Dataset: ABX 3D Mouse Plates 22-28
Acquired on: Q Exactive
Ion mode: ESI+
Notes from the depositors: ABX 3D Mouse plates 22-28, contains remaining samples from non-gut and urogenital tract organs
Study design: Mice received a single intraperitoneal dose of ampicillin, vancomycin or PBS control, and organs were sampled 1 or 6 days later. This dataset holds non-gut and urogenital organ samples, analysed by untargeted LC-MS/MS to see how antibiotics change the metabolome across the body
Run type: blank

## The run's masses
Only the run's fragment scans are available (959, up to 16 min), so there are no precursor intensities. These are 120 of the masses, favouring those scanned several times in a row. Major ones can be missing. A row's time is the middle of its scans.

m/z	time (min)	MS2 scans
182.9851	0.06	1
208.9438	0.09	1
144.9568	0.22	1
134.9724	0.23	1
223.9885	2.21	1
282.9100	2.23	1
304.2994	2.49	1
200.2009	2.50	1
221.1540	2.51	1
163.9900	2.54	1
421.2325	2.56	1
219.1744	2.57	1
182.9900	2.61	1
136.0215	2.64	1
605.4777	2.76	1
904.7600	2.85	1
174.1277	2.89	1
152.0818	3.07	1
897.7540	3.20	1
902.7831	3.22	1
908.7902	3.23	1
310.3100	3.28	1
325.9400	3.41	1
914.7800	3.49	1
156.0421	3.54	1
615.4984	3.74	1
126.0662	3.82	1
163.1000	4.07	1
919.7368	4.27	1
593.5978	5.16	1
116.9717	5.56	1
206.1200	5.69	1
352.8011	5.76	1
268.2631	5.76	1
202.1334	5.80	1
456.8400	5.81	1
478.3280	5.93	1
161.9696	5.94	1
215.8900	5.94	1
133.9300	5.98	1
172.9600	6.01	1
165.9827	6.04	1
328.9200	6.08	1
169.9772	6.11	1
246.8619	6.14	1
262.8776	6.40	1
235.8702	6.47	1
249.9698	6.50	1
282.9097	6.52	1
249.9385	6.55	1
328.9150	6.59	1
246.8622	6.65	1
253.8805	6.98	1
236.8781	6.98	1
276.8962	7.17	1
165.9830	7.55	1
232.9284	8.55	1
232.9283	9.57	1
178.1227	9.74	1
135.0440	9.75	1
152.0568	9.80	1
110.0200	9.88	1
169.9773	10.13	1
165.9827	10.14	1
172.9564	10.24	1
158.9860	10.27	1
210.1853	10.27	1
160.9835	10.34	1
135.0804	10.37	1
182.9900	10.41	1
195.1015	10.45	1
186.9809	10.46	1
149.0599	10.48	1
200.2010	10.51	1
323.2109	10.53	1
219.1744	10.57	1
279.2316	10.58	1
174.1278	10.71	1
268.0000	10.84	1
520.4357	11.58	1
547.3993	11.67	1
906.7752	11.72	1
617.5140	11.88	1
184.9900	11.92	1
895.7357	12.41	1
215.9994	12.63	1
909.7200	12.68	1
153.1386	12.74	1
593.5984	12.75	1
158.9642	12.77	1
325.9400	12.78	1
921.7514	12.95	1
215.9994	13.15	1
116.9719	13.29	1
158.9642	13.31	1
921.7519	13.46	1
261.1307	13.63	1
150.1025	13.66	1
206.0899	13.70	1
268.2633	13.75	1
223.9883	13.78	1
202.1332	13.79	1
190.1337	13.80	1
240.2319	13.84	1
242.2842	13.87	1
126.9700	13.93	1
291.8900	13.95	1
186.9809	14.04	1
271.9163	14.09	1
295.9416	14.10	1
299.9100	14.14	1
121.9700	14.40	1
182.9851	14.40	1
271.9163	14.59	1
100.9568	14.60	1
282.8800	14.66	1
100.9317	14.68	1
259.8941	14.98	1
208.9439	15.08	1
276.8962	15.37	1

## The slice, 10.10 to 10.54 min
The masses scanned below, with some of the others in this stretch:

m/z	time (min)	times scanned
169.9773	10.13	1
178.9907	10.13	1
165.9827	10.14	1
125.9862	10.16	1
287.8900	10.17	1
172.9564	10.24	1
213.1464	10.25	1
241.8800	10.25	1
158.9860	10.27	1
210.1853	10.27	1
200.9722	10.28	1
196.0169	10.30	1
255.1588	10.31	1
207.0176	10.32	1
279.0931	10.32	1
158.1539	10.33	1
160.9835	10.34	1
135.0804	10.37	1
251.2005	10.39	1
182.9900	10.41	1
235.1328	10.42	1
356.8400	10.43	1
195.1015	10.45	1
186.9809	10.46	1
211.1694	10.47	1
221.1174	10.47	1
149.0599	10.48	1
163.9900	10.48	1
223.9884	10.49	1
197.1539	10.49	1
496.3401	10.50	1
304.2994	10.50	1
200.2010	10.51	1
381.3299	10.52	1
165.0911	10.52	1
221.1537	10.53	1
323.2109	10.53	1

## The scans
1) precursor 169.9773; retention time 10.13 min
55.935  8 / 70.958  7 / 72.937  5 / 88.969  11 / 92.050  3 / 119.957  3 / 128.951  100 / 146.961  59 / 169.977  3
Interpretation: Likely inorganic or metal-containing ion.

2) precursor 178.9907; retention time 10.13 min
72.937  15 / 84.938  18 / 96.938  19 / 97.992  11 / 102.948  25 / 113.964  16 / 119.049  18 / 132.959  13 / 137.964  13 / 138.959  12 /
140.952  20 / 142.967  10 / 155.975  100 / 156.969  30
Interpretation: Likely inorganic or metal-containing ion.

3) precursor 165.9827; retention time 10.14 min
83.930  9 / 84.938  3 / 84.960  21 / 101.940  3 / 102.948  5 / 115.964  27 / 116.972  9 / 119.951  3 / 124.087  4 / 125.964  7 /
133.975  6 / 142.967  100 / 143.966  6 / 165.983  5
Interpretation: Likely inorganic or metal-containing ion.

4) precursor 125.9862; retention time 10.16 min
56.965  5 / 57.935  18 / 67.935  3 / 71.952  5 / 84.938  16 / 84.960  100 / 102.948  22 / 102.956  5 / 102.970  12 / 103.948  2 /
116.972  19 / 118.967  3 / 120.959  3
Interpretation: Likely inorganic or metal-containing ion.

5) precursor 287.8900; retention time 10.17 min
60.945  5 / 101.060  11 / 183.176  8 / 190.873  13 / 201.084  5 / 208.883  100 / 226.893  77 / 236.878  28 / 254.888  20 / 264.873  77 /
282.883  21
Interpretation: Likely inorganic or metal-containing ion.

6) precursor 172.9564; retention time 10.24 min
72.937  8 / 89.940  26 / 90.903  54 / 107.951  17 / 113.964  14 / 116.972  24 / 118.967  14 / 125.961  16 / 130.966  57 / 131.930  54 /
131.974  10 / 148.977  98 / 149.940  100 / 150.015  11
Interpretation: Likely inorganic or metal-containing ion.

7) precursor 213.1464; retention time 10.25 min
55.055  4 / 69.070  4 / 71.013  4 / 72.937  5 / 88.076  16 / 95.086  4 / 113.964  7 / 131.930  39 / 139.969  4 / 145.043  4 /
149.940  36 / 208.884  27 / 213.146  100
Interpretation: Likely inorganic or metal-containing ion. This scan alone may not settle the call.

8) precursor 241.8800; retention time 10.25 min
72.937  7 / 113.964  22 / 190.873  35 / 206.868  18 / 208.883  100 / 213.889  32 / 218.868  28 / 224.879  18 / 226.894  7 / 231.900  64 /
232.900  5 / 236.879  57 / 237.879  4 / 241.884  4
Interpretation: Likely inorganic or metal-containing ion.

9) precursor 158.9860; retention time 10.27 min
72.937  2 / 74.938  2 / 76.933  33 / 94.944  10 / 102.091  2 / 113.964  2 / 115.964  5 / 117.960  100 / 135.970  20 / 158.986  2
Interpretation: Likely inorganic or metal-containing ion.

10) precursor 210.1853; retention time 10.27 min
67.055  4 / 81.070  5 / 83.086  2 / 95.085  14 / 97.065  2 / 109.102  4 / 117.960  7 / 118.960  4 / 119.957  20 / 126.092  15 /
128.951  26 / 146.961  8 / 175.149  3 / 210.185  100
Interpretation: The ion is C13H24NO+. This scan alone may not settle the call.

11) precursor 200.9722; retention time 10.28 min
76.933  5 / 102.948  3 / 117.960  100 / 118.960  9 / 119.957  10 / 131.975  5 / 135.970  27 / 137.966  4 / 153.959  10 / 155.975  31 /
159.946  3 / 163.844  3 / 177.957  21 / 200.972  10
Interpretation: Likely inorganic or metal-containing ion.

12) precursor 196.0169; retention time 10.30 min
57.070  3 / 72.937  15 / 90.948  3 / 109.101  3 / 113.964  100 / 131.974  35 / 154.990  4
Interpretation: Likely inorganic or metal-containing ion.

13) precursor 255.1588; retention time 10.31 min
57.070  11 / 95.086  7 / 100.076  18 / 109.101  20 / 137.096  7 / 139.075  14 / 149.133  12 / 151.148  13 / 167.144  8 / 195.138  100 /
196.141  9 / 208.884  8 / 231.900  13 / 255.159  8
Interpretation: C14H23O4+; most likely C14H22O4 as [M+H]+. No structure assigned.
Assigned peaks:
- m/z 57.070 C4H9+
- m/z 95.086 C7H11+
- m/z 109.101 C8H13+
- m/z 137.096 C9H13O+
- m/z 139.075 C8H11O2+
- m/z 149.133 C11H17+
- m/z 151.148 C11H19+
- m/z 167.144 C11H19O+ loss of C3H4O3
- m/z 195.138 C12H19O2+ loss of C2H4O2
- m/z 255.159 precursor

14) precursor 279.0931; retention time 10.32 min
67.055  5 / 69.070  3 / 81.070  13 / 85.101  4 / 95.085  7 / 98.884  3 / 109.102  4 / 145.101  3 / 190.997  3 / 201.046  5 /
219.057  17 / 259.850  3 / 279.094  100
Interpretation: The ion is C18H16OP+.

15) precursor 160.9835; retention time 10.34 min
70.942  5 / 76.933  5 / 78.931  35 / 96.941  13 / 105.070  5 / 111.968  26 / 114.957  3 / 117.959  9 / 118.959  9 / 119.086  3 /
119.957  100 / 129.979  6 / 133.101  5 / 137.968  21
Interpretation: Likely inorganic or metal-containing ion.

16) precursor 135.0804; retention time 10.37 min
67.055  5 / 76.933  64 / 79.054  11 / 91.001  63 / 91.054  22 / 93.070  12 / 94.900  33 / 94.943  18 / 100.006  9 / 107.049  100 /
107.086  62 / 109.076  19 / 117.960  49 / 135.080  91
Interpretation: The ion is C9H11O+.

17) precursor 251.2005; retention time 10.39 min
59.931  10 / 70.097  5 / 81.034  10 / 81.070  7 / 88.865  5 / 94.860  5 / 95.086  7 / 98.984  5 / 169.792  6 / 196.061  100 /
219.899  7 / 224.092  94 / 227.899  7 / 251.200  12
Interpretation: Unknown.

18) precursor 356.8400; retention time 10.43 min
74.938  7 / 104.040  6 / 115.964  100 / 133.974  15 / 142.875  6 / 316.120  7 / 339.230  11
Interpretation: Likely inorganic or metal-containing ion.

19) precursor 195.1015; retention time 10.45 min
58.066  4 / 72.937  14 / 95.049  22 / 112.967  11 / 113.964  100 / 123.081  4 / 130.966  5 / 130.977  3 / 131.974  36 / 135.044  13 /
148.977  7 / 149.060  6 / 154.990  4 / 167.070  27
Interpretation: Best ion formula, uncertain: C11H15O3+. Some main peaks are unassigned, so the spectrum may be mixed.

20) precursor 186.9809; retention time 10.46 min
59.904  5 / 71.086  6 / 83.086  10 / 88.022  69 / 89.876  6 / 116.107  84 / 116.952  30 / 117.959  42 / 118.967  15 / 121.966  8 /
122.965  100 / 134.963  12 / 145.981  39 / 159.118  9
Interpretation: Likely inorganic or metal-containing ion. This scan alone may not settle the call.

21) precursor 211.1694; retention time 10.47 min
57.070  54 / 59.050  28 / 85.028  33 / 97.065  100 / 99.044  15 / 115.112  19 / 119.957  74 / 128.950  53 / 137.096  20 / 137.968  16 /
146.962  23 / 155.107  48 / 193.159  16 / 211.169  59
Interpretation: Best ion formula, uncertain: C13H23O2+.
Assigned peaks:
- m/z 57.070 C4H9+
- m/z 59.050 C3H7O+
- m/z 85.028 C4H5O2+
- m/z 97.065 C6H9O+
- m/z 99.044 C5H7O2+
- m/z 115.112 C7H15O+ loss of C6H8O
- m/z 137.096 C9H13O+ loss of C4H10O
- m/z 155.107 C9H15O2+ loss of C4H8
- m/z 193.159 C13H21O+ loss of H2O
- m/z 211.169 precursor

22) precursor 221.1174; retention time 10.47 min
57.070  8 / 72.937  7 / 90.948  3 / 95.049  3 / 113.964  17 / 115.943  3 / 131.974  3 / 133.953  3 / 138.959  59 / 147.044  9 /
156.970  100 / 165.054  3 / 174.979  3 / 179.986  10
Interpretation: C13H17O3+; most likely C13H16O3 as [M+H]+. No structure assigned. Some main peaks are unassigned, so the spectrum may be mixed.

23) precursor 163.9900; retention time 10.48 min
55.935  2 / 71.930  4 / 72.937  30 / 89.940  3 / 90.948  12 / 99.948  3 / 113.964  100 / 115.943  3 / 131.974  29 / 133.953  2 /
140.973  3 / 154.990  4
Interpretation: Likely inorganic or metal-containing ion.

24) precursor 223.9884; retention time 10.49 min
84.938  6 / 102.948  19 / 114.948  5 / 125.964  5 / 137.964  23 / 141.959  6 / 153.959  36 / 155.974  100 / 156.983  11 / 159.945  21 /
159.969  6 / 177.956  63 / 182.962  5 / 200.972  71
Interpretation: Likely inorganic or metal-containing ion.

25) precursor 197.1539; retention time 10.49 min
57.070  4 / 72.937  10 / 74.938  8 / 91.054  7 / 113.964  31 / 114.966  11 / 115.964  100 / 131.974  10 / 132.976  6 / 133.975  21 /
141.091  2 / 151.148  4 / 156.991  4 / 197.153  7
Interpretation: Best ion formula, uncertain: C12H21O2+. Some main peaks are unassigned, so the spectrum may be mixed.

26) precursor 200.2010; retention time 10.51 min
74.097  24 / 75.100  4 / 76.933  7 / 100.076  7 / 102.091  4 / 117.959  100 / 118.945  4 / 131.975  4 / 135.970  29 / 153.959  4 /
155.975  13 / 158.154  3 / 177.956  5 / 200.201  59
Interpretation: C12H26NO+; most likely C12H25NO as [M+H]+. No structure assigned. Some main peaks are unassigned, so the spectrum may be mixed.

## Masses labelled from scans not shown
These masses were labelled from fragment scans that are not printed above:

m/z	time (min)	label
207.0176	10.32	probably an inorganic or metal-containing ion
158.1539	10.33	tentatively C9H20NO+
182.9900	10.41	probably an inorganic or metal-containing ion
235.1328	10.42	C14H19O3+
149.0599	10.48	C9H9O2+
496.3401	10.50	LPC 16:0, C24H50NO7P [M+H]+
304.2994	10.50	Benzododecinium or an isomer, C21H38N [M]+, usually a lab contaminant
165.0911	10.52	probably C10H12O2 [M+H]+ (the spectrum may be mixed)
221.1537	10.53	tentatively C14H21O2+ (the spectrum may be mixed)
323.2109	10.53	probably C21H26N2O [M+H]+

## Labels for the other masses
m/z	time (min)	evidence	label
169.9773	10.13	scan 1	probably an inorganic or metal-containing ion
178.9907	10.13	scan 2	probably an inorganic or metal-containing ion
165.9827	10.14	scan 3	probably an inorganic or metal-containing ion
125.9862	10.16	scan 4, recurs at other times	probably an inorganic or metal-containing ion (perhaps background, or a peak's tail)
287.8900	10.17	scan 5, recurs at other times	probably an inorganic or metal-containing ion (perhaps background, or a peak's tail)
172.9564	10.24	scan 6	probably an inorganic or metal-containing ion
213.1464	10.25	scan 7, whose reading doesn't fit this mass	no label
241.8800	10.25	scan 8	probably an inorganic or metal-containing ion
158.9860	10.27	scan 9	probably an inorganic or metal-containing ion
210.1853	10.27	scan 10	probably C13H24NO+
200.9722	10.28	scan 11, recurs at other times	probably an inorganic or metal-containing ion (perhaps background, or a peak's tail)
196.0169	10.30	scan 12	probably an inorganic or metal-containing ion
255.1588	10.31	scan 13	probably C14H22O4 [M+H]+
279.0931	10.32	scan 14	probably C18H16OP+
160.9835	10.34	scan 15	probably an inorganic or metal-containing ion
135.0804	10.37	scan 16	probably C9H11O+
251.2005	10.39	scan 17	no label
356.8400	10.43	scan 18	probably an inorganic or metal-containing ion
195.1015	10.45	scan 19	tentatively C11H15O3+ (the spectrum may be mixed)
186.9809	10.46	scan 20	probably an inorganic or metal-containing ion
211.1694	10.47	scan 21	tentatively C13H23O2+
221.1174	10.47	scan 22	probably C13H16O3 [M+H]+ (the spectrum may be mixed)
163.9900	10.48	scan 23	probably an inorganic or metal-containing ion
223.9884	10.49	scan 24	probably an inorganic or metal-containing ion
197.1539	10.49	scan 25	tentatively C12H21O2+ (the spectrum may be mixed)
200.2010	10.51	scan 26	probably C12H25NO [M+H]+ (the spectrum may be mixed)
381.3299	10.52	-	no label